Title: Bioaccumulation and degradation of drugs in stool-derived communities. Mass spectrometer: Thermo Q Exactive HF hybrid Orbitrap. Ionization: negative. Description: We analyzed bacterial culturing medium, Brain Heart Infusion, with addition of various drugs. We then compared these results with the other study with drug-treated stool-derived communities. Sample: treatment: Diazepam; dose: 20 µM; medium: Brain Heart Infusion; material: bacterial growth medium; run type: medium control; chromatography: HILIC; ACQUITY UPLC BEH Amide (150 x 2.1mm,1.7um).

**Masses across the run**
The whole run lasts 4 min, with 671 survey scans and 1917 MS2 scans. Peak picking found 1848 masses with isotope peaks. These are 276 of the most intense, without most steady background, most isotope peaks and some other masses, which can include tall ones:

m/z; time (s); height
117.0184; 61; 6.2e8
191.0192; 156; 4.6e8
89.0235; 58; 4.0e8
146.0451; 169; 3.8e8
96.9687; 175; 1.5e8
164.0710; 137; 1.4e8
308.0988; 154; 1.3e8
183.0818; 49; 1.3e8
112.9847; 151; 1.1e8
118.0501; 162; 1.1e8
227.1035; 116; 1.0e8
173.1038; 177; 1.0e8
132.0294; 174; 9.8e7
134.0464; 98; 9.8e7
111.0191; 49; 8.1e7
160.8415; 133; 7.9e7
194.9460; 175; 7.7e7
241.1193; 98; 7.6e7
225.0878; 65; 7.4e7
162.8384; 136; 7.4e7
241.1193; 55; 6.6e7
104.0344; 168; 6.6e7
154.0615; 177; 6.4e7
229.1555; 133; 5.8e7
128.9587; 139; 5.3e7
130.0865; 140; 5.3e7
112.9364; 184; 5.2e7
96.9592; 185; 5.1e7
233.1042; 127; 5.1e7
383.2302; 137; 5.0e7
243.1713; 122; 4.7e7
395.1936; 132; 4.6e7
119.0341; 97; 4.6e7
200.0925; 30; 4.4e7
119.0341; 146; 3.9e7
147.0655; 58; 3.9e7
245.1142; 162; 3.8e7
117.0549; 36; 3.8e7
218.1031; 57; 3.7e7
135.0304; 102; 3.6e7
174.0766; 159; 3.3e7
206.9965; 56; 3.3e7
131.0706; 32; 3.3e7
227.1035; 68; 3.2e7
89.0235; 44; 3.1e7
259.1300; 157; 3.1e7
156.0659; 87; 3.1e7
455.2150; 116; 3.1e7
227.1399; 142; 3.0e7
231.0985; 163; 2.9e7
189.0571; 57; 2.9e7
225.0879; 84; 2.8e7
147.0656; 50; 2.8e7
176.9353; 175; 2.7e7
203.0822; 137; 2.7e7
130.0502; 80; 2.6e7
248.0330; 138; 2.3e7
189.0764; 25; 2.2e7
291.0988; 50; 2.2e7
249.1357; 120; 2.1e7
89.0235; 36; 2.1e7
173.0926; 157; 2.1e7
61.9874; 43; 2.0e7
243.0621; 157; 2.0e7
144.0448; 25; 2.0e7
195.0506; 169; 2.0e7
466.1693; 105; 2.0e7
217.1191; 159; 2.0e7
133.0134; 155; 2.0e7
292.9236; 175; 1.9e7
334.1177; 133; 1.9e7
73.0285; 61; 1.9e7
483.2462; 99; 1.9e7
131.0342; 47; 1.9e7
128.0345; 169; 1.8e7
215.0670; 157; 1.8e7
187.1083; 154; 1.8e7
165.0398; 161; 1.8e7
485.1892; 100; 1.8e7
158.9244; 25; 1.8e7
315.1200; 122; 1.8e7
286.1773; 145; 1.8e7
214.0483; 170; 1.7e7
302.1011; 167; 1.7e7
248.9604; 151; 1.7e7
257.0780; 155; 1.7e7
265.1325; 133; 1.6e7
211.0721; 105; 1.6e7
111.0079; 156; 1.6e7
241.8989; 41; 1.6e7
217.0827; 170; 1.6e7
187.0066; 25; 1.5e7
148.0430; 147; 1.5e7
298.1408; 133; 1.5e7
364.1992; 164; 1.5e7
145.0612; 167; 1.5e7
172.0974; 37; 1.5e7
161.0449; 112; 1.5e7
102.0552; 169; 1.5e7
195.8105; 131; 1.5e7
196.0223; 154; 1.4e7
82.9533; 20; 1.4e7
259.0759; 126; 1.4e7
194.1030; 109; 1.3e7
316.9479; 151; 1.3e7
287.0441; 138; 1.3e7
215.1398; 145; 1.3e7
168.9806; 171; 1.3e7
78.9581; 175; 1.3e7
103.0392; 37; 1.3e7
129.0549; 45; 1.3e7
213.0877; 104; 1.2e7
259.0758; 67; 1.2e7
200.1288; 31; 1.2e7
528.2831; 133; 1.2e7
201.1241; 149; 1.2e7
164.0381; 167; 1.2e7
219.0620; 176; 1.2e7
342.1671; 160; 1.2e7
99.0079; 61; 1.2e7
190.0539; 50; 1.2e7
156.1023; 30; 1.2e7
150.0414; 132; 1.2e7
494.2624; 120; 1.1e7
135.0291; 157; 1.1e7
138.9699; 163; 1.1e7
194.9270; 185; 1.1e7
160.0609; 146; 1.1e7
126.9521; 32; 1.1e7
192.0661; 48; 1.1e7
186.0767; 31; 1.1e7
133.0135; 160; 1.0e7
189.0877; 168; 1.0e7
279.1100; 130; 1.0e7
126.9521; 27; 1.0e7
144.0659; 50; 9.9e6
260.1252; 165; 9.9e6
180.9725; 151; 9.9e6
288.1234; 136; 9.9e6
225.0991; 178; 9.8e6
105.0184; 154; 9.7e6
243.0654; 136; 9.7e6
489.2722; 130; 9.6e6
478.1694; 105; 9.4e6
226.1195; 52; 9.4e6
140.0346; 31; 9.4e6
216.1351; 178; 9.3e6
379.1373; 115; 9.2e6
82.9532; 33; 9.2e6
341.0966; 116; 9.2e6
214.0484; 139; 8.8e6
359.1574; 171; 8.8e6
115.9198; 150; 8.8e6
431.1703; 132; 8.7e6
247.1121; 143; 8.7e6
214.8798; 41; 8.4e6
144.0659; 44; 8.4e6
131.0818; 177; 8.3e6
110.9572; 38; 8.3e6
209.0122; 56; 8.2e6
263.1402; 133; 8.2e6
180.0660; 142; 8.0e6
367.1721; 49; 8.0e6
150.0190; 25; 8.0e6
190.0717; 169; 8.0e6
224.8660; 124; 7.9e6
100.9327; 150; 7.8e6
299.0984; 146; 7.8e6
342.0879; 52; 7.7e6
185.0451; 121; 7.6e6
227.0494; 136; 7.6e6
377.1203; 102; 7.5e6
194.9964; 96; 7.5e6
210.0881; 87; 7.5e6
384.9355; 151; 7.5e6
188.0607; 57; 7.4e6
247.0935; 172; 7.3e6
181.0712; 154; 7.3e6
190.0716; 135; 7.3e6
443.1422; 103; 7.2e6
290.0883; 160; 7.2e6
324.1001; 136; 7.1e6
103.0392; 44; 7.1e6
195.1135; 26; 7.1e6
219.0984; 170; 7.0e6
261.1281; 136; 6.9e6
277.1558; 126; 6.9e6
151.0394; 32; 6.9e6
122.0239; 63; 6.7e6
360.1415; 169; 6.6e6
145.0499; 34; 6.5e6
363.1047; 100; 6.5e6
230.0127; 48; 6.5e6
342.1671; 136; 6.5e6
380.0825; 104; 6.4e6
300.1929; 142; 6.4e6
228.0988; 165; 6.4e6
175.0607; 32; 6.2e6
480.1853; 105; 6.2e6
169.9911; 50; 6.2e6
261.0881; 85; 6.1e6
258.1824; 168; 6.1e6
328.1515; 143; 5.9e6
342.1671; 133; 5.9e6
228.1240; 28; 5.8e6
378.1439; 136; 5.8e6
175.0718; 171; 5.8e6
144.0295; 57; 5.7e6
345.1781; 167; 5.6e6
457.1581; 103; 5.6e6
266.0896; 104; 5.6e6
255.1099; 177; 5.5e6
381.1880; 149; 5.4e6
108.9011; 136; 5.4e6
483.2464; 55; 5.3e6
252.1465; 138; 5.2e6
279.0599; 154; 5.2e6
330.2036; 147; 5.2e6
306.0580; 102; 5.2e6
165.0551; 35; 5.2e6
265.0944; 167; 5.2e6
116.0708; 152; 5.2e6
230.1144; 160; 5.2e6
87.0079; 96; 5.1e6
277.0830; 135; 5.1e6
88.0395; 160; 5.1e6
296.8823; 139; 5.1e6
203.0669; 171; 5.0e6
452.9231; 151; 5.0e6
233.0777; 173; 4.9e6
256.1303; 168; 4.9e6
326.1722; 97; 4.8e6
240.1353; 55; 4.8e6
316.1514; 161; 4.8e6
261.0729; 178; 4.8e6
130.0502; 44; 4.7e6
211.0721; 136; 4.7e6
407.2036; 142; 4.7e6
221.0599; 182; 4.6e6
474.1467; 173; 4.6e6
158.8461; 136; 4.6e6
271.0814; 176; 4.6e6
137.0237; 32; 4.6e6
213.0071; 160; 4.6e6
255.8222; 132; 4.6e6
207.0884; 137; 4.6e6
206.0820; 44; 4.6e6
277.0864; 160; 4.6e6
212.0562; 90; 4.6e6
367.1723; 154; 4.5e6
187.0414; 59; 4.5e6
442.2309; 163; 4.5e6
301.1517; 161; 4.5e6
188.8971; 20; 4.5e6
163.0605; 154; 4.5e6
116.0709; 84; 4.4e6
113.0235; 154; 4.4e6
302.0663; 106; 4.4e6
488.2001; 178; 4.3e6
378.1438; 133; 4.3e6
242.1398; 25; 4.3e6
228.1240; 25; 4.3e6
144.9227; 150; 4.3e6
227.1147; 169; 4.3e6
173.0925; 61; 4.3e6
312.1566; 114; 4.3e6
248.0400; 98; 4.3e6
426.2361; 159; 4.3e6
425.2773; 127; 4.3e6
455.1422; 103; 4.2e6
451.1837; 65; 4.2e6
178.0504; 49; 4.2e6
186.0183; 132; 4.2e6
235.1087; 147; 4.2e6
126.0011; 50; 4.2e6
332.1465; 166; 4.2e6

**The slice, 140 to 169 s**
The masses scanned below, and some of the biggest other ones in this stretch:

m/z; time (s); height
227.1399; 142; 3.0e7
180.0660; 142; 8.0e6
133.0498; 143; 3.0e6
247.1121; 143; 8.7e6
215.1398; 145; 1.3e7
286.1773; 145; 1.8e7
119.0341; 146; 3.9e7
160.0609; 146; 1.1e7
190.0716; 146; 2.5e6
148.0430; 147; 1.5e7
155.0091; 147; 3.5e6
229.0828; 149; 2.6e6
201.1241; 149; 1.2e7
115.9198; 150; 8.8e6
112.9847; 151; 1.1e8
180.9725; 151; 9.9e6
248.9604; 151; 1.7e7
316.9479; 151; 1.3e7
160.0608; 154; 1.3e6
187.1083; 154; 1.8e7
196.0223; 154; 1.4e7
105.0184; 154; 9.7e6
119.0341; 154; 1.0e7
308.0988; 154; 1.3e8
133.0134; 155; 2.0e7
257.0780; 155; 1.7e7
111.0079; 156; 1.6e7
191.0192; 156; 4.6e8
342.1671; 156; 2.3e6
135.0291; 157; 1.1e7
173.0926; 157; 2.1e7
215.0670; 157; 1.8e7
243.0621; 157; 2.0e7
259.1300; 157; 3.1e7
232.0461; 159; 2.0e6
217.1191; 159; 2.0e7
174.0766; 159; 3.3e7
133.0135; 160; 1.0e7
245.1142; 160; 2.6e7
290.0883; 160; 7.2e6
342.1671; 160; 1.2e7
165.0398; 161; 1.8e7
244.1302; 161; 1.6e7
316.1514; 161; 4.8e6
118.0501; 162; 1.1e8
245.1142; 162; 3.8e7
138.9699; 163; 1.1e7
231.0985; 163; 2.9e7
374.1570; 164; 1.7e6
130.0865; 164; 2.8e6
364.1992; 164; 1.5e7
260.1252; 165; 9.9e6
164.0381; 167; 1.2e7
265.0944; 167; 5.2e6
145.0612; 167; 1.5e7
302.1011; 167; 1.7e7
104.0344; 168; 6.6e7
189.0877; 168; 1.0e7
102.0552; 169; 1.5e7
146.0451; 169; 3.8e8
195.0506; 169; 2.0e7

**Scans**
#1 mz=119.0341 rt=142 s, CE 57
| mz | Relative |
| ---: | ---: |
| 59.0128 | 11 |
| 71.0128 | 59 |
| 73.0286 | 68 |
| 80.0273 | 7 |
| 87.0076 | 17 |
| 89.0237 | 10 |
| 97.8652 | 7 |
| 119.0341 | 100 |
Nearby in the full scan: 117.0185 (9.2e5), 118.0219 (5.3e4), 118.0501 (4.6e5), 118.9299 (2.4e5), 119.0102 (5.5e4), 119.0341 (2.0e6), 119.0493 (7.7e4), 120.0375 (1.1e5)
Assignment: Composition C4H7O4-; not identified further.
Assigned peaks: 119.0341 C4H7O4- (precursor) | 89.0237 C3H5O3- (CH2O lost) | 87.0076 C3H3O3- (CH4O lost) | 73.0286 C3H5O2- (CH2O2 lost) | 71.0128 C3H3O2- (CH4O2 lost) | 59.0128 C2H3O2- (C2H4O2 lost)

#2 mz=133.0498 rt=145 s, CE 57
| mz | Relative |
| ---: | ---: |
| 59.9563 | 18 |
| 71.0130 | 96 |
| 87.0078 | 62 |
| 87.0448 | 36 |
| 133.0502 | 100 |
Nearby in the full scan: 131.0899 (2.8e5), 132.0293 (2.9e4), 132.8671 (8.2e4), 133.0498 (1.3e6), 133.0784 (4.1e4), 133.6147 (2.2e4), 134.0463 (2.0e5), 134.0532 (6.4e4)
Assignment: Composition C5H9O4-; not identified further.
Assigned peaks: 133.0502 C5H9O4- (precursor) | 87.0448 C4H7O2- (CH2O2 lost) | 87.0078 C3H3O3- (C2H6O lost) | 71.0130 C3H3O2- (C2H6O2 lost)

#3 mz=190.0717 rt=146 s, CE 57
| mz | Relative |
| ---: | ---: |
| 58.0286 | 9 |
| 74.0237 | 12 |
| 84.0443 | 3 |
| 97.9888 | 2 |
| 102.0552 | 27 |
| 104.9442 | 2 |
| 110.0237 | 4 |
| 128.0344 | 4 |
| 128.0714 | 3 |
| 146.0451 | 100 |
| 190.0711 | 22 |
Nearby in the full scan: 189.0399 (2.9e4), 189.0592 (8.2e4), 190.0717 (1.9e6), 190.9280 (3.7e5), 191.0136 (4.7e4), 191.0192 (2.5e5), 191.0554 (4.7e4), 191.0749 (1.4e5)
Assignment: Composition C7H12NO5-; not identified further. Class: Carboxylic acids and derivatives.
Assigned peaks: 190.0711 C7H12NO5- (precursor) | 146.0451 C5H8NO4- (C2H4O lost) | 128.0344 C5H6NO3- (C2H6O2 lost) | 102.0552 C4H8NO2- (C3H4O3 lost) | 74.0237 C2H4NO2- | 58.0286 C2H4NO-

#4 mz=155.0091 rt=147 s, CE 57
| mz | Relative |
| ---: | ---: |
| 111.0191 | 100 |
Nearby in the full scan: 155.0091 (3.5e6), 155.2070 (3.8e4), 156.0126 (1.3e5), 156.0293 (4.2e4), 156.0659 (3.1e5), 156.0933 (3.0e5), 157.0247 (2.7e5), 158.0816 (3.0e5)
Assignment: C5H3N2O4-; most likely C5H4N2O4 as [M-H]-. No structure assigned.
Assigned peaks: 111.0191 C4H3N2O2- (CO2 lost)
Chance of each structure for C5H4N2O4 [M-H]-: 16% Orotic acid, O=C(O)c1cc(O)nc(O)n1 | 84% not listed

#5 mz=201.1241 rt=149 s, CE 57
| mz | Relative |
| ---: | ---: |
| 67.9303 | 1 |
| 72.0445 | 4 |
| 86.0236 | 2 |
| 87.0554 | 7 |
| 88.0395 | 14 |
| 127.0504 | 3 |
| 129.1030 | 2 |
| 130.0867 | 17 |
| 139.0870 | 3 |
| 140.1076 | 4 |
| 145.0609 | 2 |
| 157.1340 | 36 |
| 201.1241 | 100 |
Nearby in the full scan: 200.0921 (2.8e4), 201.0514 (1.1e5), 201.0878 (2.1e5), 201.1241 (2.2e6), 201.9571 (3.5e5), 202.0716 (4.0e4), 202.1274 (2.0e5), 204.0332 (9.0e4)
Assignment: Composition C9H17N2O3-; not identified further. Class: Carboxylic acids and derivatives.
Assigned peaks: 201.1241 C9H17N2O3- (precursor) | 157.1340 C8H17N2O- (CO2 lost) | 145.0609 C5H9N2O3- (C4H8 lost) | 140.1076 C8H14NO- (CH3NO2 lost) | 139.0870 C7H11N2O- (C2H6O2 lost) | 130.0867 C6H12NO2- (C3H5NO lost) | 129.1030 C6H13N2O- (C3H4O2 lost) | 127.0504 C5H7N2O2- (C4H10O lost) | 88.0395 C3H6NO2- | 87.0554 C3H7N2O- | 86.0236 C3H4NO2- | 72.0445 C3H6NO-

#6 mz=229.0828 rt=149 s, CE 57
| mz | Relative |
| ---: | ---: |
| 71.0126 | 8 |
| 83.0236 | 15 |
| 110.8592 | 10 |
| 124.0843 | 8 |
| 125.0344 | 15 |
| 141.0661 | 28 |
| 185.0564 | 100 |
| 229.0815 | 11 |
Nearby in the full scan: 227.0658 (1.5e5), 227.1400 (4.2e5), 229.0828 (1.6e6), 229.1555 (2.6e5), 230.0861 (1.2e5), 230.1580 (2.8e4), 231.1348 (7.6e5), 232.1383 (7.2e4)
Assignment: C9H13N2O5-; most likely C9H14N2O5 as [M-H]-. No structure assigned.
Assigned peaks: 229.0815 C9H13N2O5- (precursor) | 185.0564 C7H9N2O4- (C2H4O lost) | 141.0661 C6H9N2O2- (C3H4O3 lost) | 125.0344 C5H5N2O2- | 83.0236 C3H3N2O- | 71.0126 C3H3O2-
Chance of each structure for C9H14N2O5 [M-H]-: 22% CC(O)C1NC(=O)C(CCC(=O)O)NC1=O (in silico) | 78% not listed

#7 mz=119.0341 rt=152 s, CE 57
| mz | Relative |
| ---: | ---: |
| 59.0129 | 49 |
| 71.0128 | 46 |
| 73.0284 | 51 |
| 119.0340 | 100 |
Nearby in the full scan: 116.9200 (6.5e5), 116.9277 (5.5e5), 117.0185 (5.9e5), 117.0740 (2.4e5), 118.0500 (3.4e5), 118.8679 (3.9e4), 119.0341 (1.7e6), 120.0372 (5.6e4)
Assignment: Composition C4H7O4-; not identified further.
Assigned peaks: 119.0340 C4H7O4- (precursor) | 73.0284 C3H5O2- (CH2O2 lost) | 71.0128 C3H3O2- (CH4O2 lost) | 59.0129 C2H3O2- (C2H4O2 lost)

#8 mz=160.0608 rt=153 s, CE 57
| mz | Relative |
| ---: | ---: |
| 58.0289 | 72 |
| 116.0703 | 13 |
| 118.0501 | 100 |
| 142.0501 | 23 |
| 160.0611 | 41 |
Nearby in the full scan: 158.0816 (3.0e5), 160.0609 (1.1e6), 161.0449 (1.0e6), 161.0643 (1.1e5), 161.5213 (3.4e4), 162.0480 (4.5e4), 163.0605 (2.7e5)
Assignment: Composition C6H10NO4-; not identified further. Class: Carboxylic acids and derivatives.
Assigned peaks: 160.0611 C6H10NO4- (precursor) | 142.0501 C6H8NO3- (H2O lost) | 118.0501 C4H8NO3- (C2H2O lost) | 116.0703 C5H10NO2- (CO2 lost) | 58.0289 C2H4NO-

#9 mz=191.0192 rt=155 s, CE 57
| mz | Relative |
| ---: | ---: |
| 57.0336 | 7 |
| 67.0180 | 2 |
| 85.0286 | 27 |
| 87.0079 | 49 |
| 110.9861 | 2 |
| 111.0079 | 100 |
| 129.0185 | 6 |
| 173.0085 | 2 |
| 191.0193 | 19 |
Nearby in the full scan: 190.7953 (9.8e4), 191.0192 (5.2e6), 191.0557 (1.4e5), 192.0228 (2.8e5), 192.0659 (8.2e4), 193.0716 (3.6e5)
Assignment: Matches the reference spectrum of Citric acid. Formula C6H8O7, ion [M-H]-, structure O=C(O)CC(O)(CC(=O)O)C(=O)O. Class: Organic acids and derivatives > Carboxylic acids and derivatives.
Assigned peaks: 191.0193 C6H7O7- (precursor) | 173.0085 C6H5O6- (H2O lost) | 129.0185 C5H5O4- (CH2O3 lost) | 111.0079 C5H3O3- (CH4O4 lost) | 87.0079 C3H3O3- | 85.0286 C4H5O2- | 57.0336 C3H5O-

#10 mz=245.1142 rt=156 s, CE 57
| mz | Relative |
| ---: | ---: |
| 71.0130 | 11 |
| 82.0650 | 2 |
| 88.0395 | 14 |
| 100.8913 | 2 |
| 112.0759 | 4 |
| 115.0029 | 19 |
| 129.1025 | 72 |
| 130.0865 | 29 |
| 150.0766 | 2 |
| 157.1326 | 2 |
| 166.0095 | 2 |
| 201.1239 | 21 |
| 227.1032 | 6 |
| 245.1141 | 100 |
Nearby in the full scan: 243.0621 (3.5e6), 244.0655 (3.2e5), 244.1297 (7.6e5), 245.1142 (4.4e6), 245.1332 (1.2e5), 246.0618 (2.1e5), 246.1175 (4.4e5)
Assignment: Composition C10H17N2O5-; not identified further. Class: Carboxylic acids and derivatives.
Assigned peaks: 245.1141 C10H17N2O5- (precursor) | 227.1032 C10H15N2O4- (H2O lost) | 201.1239 C9H17N2O3- (CO2 lost) | 130.0865 C6H12NO2- | 129.1025 C6H13N2O- | 115.0029 C4H3O4- | 112.0759 C6H10NO- | 88.0395 C3H6NO2- | 71.0130 C3H3O2-

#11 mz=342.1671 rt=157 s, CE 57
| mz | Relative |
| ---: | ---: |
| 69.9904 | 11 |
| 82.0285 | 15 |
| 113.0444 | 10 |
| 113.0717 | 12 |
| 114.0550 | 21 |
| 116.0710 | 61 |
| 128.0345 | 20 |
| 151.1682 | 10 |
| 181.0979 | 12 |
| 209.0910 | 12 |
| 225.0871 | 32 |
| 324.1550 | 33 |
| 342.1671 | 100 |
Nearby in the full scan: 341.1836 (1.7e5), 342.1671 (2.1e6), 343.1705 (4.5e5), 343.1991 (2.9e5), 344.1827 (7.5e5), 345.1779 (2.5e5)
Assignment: Composition C15H24N3O6-; not identified further. Class: Carboxylic acids and derivatives.
Assigned peaks: 342.1671 C15H24N3O6- (precursor) | 324.1550 C15H22N3O5- (H2O lost) | 225.0871 C10H13N2O4- | 209.0910 C10H13N2O3- | 181.0979 C9H13N2O2- | 128.0345 C5H6NO3- | 116.0710 C5H10NO2- | 114.0550 C5H8NO2- | 113.0717 C5H9N2O- | 82.0285 C4H4NO-

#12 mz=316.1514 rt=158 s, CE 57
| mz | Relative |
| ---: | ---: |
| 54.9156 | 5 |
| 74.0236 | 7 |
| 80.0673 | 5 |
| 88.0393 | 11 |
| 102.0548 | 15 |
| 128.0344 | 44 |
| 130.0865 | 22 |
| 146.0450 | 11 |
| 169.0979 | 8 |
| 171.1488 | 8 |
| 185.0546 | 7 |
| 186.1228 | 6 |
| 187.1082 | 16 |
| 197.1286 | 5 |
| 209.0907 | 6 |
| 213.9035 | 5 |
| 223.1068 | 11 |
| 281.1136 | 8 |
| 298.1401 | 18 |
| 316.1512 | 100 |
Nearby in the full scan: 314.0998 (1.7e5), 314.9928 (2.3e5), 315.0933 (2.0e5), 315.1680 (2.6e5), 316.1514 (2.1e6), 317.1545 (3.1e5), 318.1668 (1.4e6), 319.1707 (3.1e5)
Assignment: C13H22N3O6-; most likely C13H23N3O6 as [M-H]-. No structure assigned. Class: Polypeptides.
Assigned peaks: 316.1512 C13H22N3O6- (precursor) | 298.1401 C13H20N3O5- (H2O lost) | 281.1136 C13H17N2O5- (H2O + NH3 lost) | 223.1068 C11H15N2O3- (C2H7NO3 lost) | 209.0907 C10H13N2O3- | 197.1286 C10H17N2O2- | 187.1082 C8H15N2O3- | 186.1228 C8H16N3O2- | 185.0546 C7H9N2O4- | 171.1488 C9H19N2O- | 169.0979 C8H13N2O2- | 146.0450 C5H8NO4- | 130.0865 C6H12NO2- | 128.0344 C5H6NO3- | 102.0548 C4H8NO2- | 88.0393 C3H6NO2- | 74.0236 C2H4NO2-

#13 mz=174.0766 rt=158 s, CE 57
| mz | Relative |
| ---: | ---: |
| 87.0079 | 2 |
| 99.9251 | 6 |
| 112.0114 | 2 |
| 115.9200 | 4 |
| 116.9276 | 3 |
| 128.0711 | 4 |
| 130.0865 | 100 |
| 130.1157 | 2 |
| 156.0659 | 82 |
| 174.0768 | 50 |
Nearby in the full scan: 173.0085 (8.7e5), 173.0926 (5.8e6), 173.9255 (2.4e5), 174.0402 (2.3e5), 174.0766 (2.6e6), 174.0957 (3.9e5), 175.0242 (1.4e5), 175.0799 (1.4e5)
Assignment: Composition C7H12NO4-; not identified further. Class: Carboxylic acids and derivatives.
Assigned peaks: 174.0768 C7H12NO4- (precursor) | 156.0659 C7H10NO3- (H2O lost) | 130.0865 C6H12NO2- (CO2 lost) | 128.0711 C6H10NO2- (CH2O2 lost)

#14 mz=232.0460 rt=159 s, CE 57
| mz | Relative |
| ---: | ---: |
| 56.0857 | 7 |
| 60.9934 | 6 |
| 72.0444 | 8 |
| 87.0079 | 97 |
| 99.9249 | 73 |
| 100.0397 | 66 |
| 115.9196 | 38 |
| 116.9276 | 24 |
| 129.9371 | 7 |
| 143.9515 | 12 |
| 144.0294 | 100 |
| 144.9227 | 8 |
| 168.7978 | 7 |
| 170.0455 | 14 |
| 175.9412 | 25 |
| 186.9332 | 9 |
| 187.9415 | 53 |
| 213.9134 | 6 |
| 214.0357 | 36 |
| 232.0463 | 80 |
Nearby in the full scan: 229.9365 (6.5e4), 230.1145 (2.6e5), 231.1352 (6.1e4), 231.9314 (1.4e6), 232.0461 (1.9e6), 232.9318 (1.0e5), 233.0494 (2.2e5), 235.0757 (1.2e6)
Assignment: C8H10NO7-; most likely C8H11NO7 as [M-H]-. No structure assigned.
Assigned peaks: 232.0463 C8H10NO7- (precursor) | 214.0357 C8H8NO6- (H2O lost) | 170.0455 C7H8NO4- (CH2O3 lost) | 144.0294 C5H6NO4- (C3H4O3 lost) | 100.0397 C4H6NO2- | 87.0079 C3H3O3- | 72.0444 C3H6NO- | 60.9934 CHO3-

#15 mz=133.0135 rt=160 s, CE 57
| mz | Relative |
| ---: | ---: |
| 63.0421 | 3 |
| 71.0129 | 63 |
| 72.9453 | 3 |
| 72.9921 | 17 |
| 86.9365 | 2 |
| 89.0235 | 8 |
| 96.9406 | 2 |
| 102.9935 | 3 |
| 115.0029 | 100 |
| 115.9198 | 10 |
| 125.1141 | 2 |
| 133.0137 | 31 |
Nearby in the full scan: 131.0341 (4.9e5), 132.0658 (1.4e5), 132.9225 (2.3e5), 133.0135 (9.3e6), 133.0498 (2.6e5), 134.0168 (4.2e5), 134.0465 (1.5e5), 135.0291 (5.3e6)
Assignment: Composition C4H5O5-; not identified further.
Assigned peaks: 133.0137 C4H5O5- (precursor) | 115.0029 C4H3O4- (H2O lost) | 89.0235 C3H5O3- (CO2 lost) | 72.9921 C2HO3- (C2H4O2 lost) | 71.0129 C3H3O2- (CH2O3 lost)

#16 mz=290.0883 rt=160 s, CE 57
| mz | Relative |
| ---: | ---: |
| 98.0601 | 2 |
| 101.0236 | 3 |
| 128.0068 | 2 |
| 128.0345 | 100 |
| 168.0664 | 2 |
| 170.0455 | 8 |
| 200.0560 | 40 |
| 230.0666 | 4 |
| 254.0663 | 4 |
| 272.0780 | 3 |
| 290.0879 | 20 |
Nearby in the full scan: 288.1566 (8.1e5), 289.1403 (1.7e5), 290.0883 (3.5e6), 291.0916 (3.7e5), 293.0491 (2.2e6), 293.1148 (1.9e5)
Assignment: C11H16NO8-; most likely C11H17NO8 as [M-H]-. No structure assigned.
Assigned peaks: 290.0879 C11H16NO8- (precursor) | 200.0560 C8H10NO5- (C3H6O3 lost) | 170.0455 C7H8NO4- | 128.0345 C5H6NO3-

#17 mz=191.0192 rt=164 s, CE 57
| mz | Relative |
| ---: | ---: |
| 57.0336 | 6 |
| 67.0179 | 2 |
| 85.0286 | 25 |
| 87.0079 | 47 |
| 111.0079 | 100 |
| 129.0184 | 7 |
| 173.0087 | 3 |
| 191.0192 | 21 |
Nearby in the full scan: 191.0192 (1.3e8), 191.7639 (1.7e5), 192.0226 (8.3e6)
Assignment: C6H8O7, seen as [M-H]-. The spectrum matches Citric acid, C(C(=O)O)C(O)(CC(=O)O)C(=O)O (MSI level 2). Class: Carboxylic acids and derivatives.
Assigned peaks: 191.0192 C6H7O7- (precursor) | 173.0087 C6H5O6- (H2O lost) | 129.0184 C5H5O4- (CH2O3 lost) | 111.0079 C5H3O3- (CH4O4 lost) | 87.0079 C3H3O3- | 85.0286 C4H5O2- | 57.0336 C3H5O-

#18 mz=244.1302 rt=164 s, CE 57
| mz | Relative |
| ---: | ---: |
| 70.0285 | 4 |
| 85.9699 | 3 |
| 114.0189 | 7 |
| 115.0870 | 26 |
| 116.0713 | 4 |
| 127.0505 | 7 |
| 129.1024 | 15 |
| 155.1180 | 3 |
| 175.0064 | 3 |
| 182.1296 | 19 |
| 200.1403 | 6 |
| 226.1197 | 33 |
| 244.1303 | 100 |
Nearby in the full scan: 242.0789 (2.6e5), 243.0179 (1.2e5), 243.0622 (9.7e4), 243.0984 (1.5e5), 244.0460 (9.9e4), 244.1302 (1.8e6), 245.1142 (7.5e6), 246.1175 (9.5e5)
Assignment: Composition C10H18N3O4-; not identified further. Class: Carboxylic acids and derivatives.
Assigned peaks: 244.1303 C10H18N3O4- (precursor) | 226.1197 C10H16N3O3- (H2O lost) | 200.1403 C9H18N3O2- (CO2 lost) | 182.1296 C9H16N3O- (CH2O3 lost) | 155.1180 C8H15N2O- (C2H3NO3 lost) | 129.1024 C6H13N2O- | 127.0505 C5H7N2O2- | 116.0713 C5H10NO2- | 115.0870 C5H11N2O- | 114.0189 C4H4NO3- | 70.0285 C3H4NO-

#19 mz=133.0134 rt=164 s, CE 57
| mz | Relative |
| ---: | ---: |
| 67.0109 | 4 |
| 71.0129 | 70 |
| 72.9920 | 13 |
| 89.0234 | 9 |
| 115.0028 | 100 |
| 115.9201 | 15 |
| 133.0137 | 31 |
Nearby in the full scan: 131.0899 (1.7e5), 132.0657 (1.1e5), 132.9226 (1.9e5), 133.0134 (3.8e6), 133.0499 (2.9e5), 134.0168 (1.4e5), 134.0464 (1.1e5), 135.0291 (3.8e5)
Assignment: Composition C4H5O5-; not identified further. Class: Hydroxy acids and derivatives.
Assigned peaks: 133.0137 C4H5O5- (precursor) | 115.0028 C4H3O4- (H2O lost) | 89.0234 C3H5O3- (CO2 lost) | 72.9920 C2HO3- (C2H4O2 lost) | 71.0129 C3H3O2- (CH2O3 lost)

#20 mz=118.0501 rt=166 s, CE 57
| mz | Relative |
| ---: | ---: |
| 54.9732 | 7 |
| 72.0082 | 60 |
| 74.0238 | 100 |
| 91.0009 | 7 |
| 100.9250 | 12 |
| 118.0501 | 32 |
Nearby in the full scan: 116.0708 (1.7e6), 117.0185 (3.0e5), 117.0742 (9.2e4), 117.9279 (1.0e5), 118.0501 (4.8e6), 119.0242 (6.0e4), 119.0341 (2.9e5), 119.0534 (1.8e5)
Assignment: [M-H]- of C4H9NO3: threonine, CC(O)C(N)C(=O)O. Class: Carboxylic acids and derivatives.
Assigned peaks: 118.0501 C4H8NO3- (precursor) | 74.0238 C2H4NO2- glycinate | 72.0082 C2H2NO2- (C2H6O lost)
Chance of each structure for C4H9NO3 [M-H]-: 93% threonine, CC(O)C(N)C(=O)O | 7% not listed

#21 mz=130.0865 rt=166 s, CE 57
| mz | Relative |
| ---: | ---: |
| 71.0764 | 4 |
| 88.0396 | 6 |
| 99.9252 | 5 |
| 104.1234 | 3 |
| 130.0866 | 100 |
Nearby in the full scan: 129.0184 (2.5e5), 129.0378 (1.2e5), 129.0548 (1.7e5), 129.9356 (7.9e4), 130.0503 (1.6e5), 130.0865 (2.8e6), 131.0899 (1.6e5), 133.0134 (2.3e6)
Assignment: Ion formula probably C6H12NO2-.

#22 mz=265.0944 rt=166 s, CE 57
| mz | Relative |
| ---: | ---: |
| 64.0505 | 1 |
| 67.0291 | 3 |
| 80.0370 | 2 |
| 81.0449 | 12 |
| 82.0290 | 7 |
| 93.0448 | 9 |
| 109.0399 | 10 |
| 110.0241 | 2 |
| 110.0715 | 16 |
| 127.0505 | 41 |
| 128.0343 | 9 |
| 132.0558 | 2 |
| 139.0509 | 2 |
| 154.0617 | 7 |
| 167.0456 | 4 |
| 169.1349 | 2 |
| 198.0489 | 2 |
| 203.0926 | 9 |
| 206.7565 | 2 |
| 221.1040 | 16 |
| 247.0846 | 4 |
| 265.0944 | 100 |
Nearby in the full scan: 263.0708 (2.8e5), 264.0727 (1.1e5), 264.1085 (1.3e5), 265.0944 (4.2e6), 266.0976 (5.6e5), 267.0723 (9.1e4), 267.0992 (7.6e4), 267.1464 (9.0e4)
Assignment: [M-H]- of C11H14N4O4; probably O=C1CCC(C(=O)NC(Cc2cnc[nH]2)C(=O)O)N1 or a near isomer. Class: Carboxylic acids and derivatives.
Assigned peaks: 265.0944 C11H13N4O4- (precursor) | 221.1040 C10H13N4O2- (CO2 lost) | 203.0926 C10H11N4O- (CH2O3 lost) | 167.0456 C7H7N2O3- (C4H6N2O lost) | 154.0617 C6H8N3O2- | 139.0509 C6H7N2O2- | 132.0558 C7H6N3- | 128.0343 C5H6NO3- | 127.0505 C5H7N2O2- | 110.0715 C5H8N3- | 110.0241 C5H4NO2- | 109.0399 C5H5N2O- | 93.0448 C5H5N2- | 82.0290 C4H4NO- | 81.0449 C4H5N2- | 67.0291 C3H3N2-

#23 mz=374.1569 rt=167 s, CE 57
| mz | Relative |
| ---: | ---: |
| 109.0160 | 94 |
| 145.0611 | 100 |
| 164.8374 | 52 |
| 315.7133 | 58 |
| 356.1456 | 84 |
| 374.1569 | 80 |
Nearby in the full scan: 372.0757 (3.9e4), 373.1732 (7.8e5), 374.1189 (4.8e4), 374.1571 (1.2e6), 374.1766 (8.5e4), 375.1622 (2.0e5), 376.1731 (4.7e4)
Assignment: C15H24N3O8-; most likely C15H25N3O8 as [M-H]-. No structure assigned. A better scan would help confirm this.
Assigned peaks: 374.1569 C15H24N3O8- (precursor) | 356.1456 C15H22N3O7- (H2O lost) | 145.0611 C5H9N2O3-
Chance of each structure for C15H25N3O8 [M-H]-: 5% Glu-Asp-Ile, CCC(C)C(NC(=O)C(CC(=O)O)NC(=O)C(N)CCC(=O)O)C(=O)O | 5% Glu-Asp-Leu, CC(C)CC(NC(=O)C(CC(=O)O)NC(=O)C(N)CCC(=O)O)C(=O)O | 90% not listed

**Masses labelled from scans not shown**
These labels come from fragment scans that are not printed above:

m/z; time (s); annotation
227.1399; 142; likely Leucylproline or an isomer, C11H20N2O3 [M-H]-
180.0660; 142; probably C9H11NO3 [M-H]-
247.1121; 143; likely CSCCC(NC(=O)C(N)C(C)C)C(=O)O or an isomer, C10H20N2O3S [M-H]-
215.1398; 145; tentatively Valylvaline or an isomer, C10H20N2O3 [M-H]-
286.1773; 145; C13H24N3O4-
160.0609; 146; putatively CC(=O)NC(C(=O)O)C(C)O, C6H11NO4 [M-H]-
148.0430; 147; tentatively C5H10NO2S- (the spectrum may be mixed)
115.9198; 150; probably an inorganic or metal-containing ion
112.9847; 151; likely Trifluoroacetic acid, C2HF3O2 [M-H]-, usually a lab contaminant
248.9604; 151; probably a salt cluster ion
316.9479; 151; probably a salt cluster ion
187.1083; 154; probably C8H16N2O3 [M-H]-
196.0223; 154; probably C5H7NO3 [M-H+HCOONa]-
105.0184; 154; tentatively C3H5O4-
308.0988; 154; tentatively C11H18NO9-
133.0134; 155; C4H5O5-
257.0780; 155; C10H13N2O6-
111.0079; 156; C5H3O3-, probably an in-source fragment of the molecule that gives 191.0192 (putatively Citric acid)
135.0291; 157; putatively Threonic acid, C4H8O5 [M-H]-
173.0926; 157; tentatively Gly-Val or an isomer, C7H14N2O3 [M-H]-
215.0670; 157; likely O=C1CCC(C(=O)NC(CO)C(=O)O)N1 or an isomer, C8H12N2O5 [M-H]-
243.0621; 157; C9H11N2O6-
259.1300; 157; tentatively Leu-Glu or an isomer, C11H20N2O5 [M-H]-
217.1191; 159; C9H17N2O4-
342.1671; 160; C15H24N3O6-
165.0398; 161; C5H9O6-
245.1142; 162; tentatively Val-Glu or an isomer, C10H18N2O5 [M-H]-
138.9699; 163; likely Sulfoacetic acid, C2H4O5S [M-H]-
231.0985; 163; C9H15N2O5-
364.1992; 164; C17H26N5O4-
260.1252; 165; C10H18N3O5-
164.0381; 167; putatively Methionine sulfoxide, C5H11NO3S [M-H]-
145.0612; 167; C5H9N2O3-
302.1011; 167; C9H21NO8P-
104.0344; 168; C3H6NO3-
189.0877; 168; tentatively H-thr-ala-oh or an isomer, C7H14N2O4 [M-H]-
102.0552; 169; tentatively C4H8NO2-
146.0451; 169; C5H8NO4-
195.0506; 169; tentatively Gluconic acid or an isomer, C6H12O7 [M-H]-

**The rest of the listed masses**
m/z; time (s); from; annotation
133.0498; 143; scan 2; C5H9O4-
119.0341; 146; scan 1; C4H7O4-
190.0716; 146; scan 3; C7H12NO5-
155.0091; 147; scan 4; probably C5H4N2O4 [M-H]-
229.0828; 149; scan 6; probably C9H14N2O5 [M-H]-
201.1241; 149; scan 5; C9H17N2O3-
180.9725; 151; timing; probably [M-H+HCOONa]- of the molecule that gives 112.9847 (likely Trifluoroacetic acid), usually a lab contaminant
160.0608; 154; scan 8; C6H10NO4-
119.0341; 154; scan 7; C4H7O4-
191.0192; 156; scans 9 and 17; putatively Citric acid, C6H8O7 [M-H]-
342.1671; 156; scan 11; C15H24N3O6-
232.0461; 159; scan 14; probably C8H11NO7 [M-H]-
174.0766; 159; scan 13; C7H12NO4-
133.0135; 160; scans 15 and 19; C4H5O5-
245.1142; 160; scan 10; C10H17N2O5-
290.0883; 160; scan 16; probably C11H17NO8 [M-H]-
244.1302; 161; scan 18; C10H18N3O4-
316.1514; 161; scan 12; probably C13H23N3O6 [M-H]-
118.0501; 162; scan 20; threonine, C4H9NO3 [M-H]-
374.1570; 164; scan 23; probably C15H25N3O8 [M-H]-
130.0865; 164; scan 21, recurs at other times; tentatively C6H12NO2- (perhaps background, or a peak's tail)
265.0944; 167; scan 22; likely O=C1CCC(C(=O)NC(Cc2cnc[nH]2)C(=O)O)N1 or an isomer, C11H14N4O4 [M-H]-

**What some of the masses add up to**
- At 151 s, 2 masses probably come from one molecule, likely Trifluoroacetic acid (C2HF3O2), usually a lab contaminant: 112.9847 [M-H]- and 180.9725 [M-H+HCOONa]-.
- At 156 s, 2 masses probably come from one molecule, putatively Citric acid (C6H8O7): 191.0192 [M-H]- and 111.0079 fragment.